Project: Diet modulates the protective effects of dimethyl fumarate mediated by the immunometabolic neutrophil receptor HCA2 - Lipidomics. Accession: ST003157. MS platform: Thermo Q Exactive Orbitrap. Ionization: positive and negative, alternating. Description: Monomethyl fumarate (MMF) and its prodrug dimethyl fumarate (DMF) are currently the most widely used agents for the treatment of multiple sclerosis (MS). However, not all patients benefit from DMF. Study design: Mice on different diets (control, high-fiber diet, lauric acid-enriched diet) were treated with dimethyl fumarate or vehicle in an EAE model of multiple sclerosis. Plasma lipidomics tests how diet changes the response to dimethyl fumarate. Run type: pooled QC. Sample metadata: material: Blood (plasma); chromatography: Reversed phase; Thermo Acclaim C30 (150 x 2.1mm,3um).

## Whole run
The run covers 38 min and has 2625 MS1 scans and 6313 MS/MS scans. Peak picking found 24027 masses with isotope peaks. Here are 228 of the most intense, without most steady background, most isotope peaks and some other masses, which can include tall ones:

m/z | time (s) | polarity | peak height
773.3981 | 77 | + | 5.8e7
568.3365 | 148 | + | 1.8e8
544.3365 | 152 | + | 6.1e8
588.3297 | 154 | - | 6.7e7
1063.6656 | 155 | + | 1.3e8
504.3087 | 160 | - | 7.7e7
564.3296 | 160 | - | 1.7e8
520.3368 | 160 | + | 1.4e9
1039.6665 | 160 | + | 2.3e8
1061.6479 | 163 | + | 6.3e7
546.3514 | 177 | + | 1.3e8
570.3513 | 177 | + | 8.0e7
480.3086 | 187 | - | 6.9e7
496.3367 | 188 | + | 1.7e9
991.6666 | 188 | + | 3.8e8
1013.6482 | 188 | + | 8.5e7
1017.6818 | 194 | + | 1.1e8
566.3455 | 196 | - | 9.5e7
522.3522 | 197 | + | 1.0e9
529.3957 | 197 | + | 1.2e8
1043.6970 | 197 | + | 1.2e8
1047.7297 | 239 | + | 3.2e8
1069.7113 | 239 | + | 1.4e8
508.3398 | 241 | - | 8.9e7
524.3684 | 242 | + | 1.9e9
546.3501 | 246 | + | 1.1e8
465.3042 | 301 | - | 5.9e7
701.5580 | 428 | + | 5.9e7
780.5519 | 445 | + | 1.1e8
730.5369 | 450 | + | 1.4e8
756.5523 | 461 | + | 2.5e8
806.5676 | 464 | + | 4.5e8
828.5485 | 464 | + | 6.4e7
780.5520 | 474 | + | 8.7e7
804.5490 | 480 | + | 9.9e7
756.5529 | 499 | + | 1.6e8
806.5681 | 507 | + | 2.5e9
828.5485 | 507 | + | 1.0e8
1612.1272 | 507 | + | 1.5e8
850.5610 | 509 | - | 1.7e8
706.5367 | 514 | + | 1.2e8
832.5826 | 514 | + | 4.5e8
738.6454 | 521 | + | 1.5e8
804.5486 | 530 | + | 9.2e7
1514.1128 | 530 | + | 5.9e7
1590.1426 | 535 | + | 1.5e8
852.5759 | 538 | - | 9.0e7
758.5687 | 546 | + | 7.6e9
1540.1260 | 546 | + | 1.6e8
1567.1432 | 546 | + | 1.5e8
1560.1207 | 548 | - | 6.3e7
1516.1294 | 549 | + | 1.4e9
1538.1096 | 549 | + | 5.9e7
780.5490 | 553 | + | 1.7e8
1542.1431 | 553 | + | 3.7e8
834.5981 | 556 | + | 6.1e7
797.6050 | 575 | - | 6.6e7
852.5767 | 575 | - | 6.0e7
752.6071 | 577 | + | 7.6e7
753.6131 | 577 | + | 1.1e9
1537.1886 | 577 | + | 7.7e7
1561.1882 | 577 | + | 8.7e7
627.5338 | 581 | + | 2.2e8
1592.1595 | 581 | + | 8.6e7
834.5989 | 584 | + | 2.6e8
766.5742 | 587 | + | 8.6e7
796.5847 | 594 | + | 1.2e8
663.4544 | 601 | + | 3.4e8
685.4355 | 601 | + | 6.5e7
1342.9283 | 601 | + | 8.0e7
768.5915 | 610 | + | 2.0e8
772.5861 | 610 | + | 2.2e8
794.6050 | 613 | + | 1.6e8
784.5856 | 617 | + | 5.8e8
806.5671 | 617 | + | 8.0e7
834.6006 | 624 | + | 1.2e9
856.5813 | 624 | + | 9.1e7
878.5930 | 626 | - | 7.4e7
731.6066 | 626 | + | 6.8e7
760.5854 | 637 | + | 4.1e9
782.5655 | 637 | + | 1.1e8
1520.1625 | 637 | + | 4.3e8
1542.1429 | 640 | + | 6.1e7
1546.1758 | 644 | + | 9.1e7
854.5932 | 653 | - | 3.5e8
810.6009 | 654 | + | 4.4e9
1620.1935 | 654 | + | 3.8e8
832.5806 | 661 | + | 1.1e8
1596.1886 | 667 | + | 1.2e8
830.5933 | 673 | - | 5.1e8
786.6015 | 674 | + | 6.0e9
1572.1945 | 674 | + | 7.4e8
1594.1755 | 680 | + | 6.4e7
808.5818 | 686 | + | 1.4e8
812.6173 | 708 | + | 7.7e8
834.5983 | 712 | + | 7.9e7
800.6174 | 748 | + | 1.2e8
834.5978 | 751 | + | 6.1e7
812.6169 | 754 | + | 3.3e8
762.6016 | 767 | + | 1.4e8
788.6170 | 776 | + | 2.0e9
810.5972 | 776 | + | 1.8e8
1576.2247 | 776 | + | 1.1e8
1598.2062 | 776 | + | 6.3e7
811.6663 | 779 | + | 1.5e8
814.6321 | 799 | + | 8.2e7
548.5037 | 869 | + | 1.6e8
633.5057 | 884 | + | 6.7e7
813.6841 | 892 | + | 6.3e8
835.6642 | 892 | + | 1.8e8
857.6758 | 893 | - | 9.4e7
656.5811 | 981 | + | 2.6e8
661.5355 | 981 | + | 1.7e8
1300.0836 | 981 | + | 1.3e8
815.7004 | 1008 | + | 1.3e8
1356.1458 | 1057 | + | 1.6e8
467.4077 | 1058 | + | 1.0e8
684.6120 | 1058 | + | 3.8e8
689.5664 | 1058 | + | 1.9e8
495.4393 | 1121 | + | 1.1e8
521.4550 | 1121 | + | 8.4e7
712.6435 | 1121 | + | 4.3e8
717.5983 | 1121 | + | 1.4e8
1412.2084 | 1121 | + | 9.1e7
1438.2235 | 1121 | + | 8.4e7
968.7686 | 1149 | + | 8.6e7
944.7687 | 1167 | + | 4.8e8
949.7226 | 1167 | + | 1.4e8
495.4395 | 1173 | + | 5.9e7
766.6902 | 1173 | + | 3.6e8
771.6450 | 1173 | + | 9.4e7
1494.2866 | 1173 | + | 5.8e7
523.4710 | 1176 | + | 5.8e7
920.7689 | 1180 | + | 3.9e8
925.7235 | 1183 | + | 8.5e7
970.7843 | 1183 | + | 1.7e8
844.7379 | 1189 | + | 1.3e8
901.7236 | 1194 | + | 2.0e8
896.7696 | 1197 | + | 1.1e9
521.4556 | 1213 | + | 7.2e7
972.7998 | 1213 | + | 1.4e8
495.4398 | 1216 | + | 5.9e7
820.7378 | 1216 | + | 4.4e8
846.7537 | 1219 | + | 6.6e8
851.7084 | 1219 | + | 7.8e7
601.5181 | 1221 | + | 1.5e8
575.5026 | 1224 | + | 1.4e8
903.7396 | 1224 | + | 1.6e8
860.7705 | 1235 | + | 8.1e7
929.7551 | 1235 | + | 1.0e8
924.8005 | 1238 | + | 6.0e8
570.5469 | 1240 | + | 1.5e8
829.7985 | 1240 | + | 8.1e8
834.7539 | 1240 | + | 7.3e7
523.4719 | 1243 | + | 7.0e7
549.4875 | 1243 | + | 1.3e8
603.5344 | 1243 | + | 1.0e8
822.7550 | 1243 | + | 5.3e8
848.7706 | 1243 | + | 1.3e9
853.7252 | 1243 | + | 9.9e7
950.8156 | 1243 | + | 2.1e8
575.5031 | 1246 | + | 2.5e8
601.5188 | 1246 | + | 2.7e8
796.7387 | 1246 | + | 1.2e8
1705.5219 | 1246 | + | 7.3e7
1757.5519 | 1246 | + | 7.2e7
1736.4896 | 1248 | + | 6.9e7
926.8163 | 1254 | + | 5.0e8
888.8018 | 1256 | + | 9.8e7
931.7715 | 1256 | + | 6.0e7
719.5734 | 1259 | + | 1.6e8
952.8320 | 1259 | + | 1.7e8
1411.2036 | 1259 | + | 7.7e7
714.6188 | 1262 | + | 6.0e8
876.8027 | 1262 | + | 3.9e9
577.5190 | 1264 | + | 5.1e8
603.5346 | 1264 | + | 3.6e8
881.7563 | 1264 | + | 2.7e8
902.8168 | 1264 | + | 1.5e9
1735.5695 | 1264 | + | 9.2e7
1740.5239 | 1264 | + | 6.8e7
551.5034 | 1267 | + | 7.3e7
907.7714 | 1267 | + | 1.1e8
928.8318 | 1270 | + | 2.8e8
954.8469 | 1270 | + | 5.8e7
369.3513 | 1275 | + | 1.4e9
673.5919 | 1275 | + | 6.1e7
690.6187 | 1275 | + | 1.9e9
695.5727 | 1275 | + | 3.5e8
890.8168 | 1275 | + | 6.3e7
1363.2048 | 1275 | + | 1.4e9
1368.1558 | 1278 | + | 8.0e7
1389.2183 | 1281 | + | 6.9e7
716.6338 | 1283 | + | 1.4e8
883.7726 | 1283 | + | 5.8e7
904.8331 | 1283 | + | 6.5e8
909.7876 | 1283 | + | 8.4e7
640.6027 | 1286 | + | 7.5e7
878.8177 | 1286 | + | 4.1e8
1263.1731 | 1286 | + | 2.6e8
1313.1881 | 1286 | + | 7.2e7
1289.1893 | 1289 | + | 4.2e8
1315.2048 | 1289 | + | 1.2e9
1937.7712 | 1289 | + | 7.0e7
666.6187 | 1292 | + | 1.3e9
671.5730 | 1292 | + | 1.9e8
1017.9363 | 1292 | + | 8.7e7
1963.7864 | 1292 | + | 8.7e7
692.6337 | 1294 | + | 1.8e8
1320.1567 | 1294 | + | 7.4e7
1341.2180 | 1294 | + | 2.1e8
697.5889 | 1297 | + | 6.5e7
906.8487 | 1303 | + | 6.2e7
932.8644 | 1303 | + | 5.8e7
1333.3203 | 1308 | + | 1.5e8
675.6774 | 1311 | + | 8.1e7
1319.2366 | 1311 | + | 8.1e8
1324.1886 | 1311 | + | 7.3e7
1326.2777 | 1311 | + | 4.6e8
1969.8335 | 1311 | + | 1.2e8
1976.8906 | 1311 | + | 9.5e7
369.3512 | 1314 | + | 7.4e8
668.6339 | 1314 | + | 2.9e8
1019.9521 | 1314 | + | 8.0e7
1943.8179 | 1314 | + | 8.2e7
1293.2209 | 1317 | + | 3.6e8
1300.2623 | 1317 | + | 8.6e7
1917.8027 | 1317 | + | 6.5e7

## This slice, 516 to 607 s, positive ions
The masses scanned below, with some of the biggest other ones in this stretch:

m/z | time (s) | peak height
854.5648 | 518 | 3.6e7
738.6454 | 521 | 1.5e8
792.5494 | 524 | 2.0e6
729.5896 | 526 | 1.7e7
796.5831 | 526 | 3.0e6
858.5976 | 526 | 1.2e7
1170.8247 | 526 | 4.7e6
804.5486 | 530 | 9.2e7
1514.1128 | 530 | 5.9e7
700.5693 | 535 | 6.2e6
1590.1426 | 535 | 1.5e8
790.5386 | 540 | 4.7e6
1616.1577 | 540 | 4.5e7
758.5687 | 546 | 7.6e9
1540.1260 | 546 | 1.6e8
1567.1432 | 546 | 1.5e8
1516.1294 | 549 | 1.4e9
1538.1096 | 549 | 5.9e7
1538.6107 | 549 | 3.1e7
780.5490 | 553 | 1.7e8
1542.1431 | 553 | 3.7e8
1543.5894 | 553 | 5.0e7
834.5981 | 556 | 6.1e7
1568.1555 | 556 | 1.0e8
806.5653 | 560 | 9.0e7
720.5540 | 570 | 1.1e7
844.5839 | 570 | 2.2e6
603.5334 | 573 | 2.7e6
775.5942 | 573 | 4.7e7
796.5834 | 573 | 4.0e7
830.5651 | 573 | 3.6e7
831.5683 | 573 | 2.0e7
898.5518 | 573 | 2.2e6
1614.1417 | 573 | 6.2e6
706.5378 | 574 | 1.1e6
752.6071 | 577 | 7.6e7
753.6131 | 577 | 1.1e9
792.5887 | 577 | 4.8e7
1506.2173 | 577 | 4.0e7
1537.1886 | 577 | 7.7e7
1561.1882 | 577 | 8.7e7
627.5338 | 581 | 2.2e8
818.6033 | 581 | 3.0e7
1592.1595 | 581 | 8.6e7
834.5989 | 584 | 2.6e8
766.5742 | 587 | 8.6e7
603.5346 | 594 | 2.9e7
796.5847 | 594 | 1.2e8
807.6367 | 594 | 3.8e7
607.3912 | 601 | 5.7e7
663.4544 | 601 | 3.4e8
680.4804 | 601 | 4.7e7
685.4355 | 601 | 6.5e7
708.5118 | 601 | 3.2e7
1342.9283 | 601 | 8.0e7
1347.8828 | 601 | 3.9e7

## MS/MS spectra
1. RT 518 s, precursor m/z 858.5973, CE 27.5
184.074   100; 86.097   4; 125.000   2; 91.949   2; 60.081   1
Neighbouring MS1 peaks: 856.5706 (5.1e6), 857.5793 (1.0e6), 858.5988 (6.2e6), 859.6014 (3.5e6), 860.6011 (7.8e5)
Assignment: Fragments are those of a phosphatidylcholine. Mass fits PC 42:8, C50H84NO8P, as [M+H]+. Only the total of carbons and double bonds is known.
Peak formulas, by exact mass: 86.097 C5H12N+; 184.074 C5H15NO4P+

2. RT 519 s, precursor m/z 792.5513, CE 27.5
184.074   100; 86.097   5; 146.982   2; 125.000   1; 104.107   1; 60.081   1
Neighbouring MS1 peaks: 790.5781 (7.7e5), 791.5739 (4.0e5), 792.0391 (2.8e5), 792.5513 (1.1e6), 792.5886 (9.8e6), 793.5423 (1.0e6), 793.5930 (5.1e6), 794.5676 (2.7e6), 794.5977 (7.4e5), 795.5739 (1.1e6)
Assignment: Tentative composition C45H79NO8P+.
Peak formulas, by exact mass: 86.097 C5H12N+; 184.074 C5H15NO4P+

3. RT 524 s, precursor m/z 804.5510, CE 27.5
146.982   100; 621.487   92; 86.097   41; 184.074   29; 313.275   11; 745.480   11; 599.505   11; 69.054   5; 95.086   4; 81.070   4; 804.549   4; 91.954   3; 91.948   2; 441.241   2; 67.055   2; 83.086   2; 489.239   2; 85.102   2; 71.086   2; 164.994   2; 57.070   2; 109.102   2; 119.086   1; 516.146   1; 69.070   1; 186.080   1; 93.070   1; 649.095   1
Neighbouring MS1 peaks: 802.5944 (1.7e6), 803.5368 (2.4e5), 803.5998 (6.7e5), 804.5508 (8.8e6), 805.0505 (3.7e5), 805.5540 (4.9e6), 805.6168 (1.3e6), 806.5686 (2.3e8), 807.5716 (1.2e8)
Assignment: C44H80NNaO8P+; most likely C44H80NO8P as [M+Na]+. No structure assigned. Class: Glycerophospholipids.
Peak formulas, by exact mass: 86.097 C5H12N+; 146.982 C2H5NaO4P+; 313.275 C19H37O3+; 745.480 C41H71NaO8P+ (loss of C3H9N); 804.549 C44H80NNaO8P+ precursor

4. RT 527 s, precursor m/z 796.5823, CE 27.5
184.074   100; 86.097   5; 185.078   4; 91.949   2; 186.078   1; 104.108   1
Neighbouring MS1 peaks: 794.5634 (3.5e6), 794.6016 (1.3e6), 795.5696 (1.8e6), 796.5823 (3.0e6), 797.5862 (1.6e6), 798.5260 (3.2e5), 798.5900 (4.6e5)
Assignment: The ion is C45H83NO8P+. Class: Glycerophospholipids.
Peak formulas, by exact mass: 86.097 C5H12N+; 184.074 C5H15NO4P+

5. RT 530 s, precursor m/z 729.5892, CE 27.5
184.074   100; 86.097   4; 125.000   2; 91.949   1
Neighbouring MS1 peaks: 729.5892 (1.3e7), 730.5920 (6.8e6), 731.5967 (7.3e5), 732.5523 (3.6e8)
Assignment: Lipid SM 36:2;O2 (C41H81N2O6P, [M+H]+); chains and positions are not fixed.
Peak formulas, by exact mass: 86.097 C5H12N+; 184.074 C5H15NO4P+

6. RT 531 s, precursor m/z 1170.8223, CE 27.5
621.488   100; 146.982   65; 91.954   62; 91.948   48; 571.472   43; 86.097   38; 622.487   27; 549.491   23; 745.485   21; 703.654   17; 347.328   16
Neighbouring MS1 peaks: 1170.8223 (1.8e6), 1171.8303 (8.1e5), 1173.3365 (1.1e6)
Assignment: Tentative composition C61H108N11O11+. Some main peaks are unassigned, so the spectrum may be mixed.

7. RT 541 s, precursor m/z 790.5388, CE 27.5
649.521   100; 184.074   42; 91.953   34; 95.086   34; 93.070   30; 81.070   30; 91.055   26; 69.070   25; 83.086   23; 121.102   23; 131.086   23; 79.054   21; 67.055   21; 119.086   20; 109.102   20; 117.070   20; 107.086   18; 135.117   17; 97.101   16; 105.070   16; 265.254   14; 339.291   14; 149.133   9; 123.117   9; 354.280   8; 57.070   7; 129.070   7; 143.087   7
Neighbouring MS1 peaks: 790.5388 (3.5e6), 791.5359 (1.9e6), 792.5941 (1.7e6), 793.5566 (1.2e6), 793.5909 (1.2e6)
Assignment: The ion is C45H77NO8P+. Class: Glycerophospholipids.
Peak formulas, by exact mass: 57.070 C4H9+; 67.055 C5H7+; 69.070 C5H9+; 79.054 C6H7+; 81.070 C6H9+; 83.086 C6H11+; 91.055 C7H7+; 93.070 C7H9+; 95.086 C7H11+; 97.101 C7H13+; 105.070 C8H9+; 107.086 C8H11+; 109.102 C8H13+; 117.070 C9H9+; 119.086 C9H11+; 121.102 C9H13+; 123.117 C9H15+; 129.070 C10H9+; 131.086 C10H11+; 135.117 C10H15+; 143.087 C11H11+; 149.133 C11H17+; 184.074 C5H15NO4P+; 265.254 C18H33O+; 339.291 C21H39O3+; 649.521 C43H69O4+

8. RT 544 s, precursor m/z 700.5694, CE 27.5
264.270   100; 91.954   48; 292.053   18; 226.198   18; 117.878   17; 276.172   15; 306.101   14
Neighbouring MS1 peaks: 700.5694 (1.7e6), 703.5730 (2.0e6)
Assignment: Lipid: HexCer 18:1;O2/16:0 (C40H77NO8, [M+H]+). Double-bond positions are not determined.
Peak formulas, by exact mass: 264.270 C18H34N+

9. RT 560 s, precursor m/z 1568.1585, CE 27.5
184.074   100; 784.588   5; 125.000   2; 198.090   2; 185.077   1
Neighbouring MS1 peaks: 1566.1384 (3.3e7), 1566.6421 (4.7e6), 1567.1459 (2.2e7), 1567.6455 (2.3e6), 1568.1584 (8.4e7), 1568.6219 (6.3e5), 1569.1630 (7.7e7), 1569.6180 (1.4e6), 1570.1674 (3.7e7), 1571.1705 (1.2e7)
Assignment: Likely the lipid PC 36:3 (C44H82NO8P, [2M+H]+). Another ion of the same compound would help confirm this.
Peak formulas, by exact mass: 184.074 C5H15NO4P+

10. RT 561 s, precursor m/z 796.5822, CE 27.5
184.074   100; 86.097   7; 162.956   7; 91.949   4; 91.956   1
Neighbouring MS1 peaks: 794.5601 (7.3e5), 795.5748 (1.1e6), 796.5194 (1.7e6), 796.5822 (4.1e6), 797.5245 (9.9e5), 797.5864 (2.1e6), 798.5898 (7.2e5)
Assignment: Tentative composition C45H83NO8P+. Class: Glycerophospholipids.
Peak formulas, by exact mass: 86.097 C5H12N+; 184.074 C5H15NO4P+

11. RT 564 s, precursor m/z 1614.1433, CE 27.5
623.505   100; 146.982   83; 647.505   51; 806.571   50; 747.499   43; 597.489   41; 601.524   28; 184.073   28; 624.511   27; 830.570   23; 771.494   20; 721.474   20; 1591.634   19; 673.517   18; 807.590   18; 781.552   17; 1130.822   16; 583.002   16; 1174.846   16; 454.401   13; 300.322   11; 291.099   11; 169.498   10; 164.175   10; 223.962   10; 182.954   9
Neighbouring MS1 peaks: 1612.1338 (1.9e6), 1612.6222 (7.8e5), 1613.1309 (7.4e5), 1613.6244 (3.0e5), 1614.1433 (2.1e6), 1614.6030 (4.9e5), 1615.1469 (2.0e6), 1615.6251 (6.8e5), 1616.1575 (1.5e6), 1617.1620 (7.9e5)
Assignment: Tentative composition C90H164N2NaO16P2+. Another ion of the same compound would help confirm this. Some main peaks are unassigned, so the spectrum may be mixed.

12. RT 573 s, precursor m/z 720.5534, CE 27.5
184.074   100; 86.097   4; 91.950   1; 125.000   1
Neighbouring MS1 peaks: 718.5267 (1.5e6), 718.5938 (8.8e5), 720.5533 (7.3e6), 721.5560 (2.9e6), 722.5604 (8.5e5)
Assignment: The ion is C39H79NO8P+.
Peak formulas, by exact mass: 184.074 C5H15NO4P+

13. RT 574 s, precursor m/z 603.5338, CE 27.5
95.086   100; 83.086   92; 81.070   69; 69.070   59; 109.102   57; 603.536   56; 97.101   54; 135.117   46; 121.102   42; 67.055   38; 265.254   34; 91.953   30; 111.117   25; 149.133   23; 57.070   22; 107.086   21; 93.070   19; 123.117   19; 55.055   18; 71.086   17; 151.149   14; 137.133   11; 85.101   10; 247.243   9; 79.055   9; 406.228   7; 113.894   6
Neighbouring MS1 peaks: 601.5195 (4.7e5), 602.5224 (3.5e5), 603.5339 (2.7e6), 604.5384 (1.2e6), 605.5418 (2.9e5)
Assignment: The ion is C39H71O4+. Class: Glycerolipids.
Peak formulas, by exact mass: 55.055 C4H7+; 57.070 C4H9+; 67.055 C5H7+; 69.070 C5H9+; 71.086 C5H11+; 79.055 C6H7+; 81.070 C6H9+; 83.086 C6H11+; 85.101 C6H13+; 93.070 C7H9+; 95.086 C7H11+; 97.101 C7H13+; 107.086 C8H11+; 109.102 C8H13+; 111.117 C8H15+; 121.102 C9H13+; 123.117 C9H15+; 135.117 C10H15+; 137.133 C10H17+; 149.133 C11H17+; 151.149 C11H19+; 247.243 C18H31+; 265.254 C18H33O+; 603.536 C39H71O4+ precursor

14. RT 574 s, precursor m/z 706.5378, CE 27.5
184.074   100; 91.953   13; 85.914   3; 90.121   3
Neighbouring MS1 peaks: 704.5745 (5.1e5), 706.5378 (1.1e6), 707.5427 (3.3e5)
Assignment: C38H77NO8P+; most likely C38H76NO8P as [M+H]+. No structure assigned. Class: Glycerophospholipids.
Peak formulas, by exact mass: 184.074 C5H15NO4P+

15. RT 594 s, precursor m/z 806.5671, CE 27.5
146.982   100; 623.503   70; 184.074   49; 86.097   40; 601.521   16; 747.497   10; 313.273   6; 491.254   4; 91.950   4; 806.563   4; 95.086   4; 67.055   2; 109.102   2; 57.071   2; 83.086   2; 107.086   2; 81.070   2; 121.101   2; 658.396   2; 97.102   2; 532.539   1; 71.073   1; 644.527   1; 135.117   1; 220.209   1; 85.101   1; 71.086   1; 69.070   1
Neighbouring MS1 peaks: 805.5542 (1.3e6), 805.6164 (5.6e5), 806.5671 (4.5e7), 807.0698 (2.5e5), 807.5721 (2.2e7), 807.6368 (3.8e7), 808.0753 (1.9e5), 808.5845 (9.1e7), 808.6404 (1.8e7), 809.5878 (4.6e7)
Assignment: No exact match. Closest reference: PC 36:4 ([M+Na]+ 804.5514), shifted by +2.0157 (+H2). That gives C44H82NO8P ([M+Na]+). The formula is firmer than the structure.
Peak formulas, by exact mass: 71.086 C5H11+; 81.070 C6H9+; 83.086 C6H11+; 85.101 C6H13+; 86.097 C5H12N+; 95.086 C7H11+; 97.102 C7H13+; 107.086 C8H11+; 109.102 C8H13+; 121.101 C9H13+; 135.117 C10H15+; 146.982 C2H5NaO4P+; 313.273 C19H37O3+; 491.254 C25H41NaO6P+; 747.497 C41H73NaO8P+ (loss of C3H9N); 806.563 C44H82NNaO8P+ precursor

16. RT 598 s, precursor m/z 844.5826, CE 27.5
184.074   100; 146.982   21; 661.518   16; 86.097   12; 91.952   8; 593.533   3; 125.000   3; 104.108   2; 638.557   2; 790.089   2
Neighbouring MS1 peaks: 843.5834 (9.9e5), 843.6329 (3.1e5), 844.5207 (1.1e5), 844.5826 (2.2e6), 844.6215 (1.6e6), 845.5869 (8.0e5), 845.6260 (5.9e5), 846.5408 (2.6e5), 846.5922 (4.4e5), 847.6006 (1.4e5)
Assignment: Tentative composition C49H83NO8P+.
Peak formulas, by exact mass: 86.097 C5H12N+; 184.074 C5H15NO4P+

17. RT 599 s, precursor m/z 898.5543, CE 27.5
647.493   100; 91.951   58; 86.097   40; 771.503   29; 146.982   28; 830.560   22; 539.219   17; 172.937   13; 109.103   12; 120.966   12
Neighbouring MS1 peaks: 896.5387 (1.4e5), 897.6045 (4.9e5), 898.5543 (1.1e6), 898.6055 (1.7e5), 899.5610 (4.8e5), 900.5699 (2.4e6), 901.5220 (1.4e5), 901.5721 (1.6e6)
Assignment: By mass alone: 109.103 C8H13+, 86.097 C5H12N+. No confident formula. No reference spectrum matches.

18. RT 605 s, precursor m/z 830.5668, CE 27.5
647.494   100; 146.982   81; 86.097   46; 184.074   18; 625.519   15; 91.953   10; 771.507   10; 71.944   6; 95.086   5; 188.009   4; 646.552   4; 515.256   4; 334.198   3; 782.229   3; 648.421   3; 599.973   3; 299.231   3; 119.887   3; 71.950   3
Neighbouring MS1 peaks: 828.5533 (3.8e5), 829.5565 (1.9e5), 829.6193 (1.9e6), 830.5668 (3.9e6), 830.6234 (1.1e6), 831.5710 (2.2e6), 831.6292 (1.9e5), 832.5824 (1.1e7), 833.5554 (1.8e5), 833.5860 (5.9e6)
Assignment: C46H82NNaO8P+; most likely C46H82NO8P as [M+Na]+. No structure assigned. Class: Glycerophospholipids.
Peak formulas, by exact mass: 86.097 C5H12N+; 95.086 C7H11+; 146.982 C2H5NaO4P+; 188.009 C4H8NNaO4P+

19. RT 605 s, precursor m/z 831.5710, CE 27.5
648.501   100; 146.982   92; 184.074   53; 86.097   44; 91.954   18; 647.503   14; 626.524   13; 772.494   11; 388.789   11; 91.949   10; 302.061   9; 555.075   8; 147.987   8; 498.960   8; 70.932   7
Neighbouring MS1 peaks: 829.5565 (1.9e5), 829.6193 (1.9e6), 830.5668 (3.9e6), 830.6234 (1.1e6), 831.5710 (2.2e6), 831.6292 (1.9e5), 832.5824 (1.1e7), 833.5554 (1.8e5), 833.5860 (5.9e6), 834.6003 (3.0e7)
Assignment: Likely the lipid PC 38:5 (C46H82NO8P, [M+Na]+). The selected precursor is its M+1 isotope peak.

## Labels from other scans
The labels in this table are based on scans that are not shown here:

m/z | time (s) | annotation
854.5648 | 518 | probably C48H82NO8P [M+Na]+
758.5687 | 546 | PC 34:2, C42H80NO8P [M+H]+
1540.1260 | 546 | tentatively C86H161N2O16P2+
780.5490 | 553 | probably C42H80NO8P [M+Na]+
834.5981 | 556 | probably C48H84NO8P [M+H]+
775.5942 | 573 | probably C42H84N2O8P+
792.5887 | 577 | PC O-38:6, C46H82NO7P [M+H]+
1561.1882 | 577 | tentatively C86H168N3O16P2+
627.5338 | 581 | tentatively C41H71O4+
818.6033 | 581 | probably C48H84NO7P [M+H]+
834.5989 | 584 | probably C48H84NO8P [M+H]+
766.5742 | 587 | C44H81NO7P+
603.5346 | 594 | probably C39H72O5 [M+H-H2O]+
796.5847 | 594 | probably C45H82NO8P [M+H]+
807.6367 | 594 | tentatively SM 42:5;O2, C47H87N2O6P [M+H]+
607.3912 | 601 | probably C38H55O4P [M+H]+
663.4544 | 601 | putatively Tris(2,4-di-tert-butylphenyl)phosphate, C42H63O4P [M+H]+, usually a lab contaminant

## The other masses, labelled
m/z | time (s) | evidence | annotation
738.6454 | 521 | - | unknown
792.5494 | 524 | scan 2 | tentatively C45H79NO8P+
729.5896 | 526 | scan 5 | SM 36:2;O2, C41H81N2O6P [M+H]+
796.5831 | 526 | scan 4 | C45H83NO8P+
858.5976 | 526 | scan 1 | PC 42:8, C50H84NO8P [M+H]+
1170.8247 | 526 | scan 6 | tentatively C61H108N11O11+ (the spectrum may be mixed)
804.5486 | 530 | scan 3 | probably C44H80NO8P [M+Na]+
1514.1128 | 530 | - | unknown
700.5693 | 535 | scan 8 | HexCer 18:1;O2/16:0, C40H77NO8 [M+H]+
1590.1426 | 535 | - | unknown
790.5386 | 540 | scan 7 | C45H77NO8P+
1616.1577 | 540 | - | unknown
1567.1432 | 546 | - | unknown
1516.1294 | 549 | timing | probably [2M+H]+ of the molecule that gives 758.5687 (PC 34:2)
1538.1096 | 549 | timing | probably [2M+Na]+ of the molecule that gives 758.5687 (PC 34:2)
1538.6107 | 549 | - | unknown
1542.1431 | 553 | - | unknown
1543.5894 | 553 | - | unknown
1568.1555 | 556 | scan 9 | likely PC 36:3, C44H82NO8P [2M+H]+
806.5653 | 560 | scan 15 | probably C44H82NO8P [M+Na]+
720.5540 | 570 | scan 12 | C39H79NO8P+
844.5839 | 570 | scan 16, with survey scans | probably an isotope peak of 843.5828, and not the ion that its scan alone suggests
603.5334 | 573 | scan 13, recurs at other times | C39H71O4+ (perhaps background, or a peak's tail)
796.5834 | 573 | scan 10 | tentatively C45H83NO8P+
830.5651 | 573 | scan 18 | probably C46H82NO8P [M+Na]+
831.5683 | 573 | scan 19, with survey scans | probably an isotope peak of 830.5651
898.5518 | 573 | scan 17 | unknown
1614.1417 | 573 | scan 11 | tentatively C90H164N2NaO16P2+ (the spectrum may be mixed)
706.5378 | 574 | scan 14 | probably C38H76NO8P [M+H]+
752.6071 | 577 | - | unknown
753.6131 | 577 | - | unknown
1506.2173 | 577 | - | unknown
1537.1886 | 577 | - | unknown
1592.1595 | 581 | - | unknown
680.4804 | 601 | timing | probably [M+NH4]+ of the molecule that gives 663.4544 (putatively Tris(2,4-di-tert-butylphenyl)phosphate), usually a lab contaminant
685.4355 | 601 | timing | probably [M+Na]+ of the molecule that gives 663.4544 (putatively Tris(2,4-di-tert-butylphenyl)phosphate), usually a lab contaminant
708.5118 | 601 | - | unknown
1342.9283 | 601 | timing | probably [2M+NH4]+ of the molecule that gives 663.4544 (putatively Tris(2,4-di-tert-butylphenyl)phosphate), usually a lab contaminant
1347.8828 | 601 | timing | probably [2M+Na]+ of the molecule that gives 663.4544 (putatively Tris(2,4-di-tert-butylphenyl)phosphate), usually a lab contaminant

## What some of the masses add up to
- At 546 s, 3 masses probably come from one molecule, PC 34:2 (C42H80NO8P): 758.5687 [M+H]+, 1516.1294 [2M+H]+ and 1538.1096 [2M+Na]+.
- At 601 s, 5 masses probably come from one molecule, putatively Tris(2,4-di-tert-butylphenyl)phosphate (C42H63O4P), usually a lab contaminant: 663.4544 [M+H]+, 685.4355 [M+Na]+, 680.4804 [M+NH4]+, 1347.8828 [2M+Na]+ and 1342.9283 [2M+NH4]+.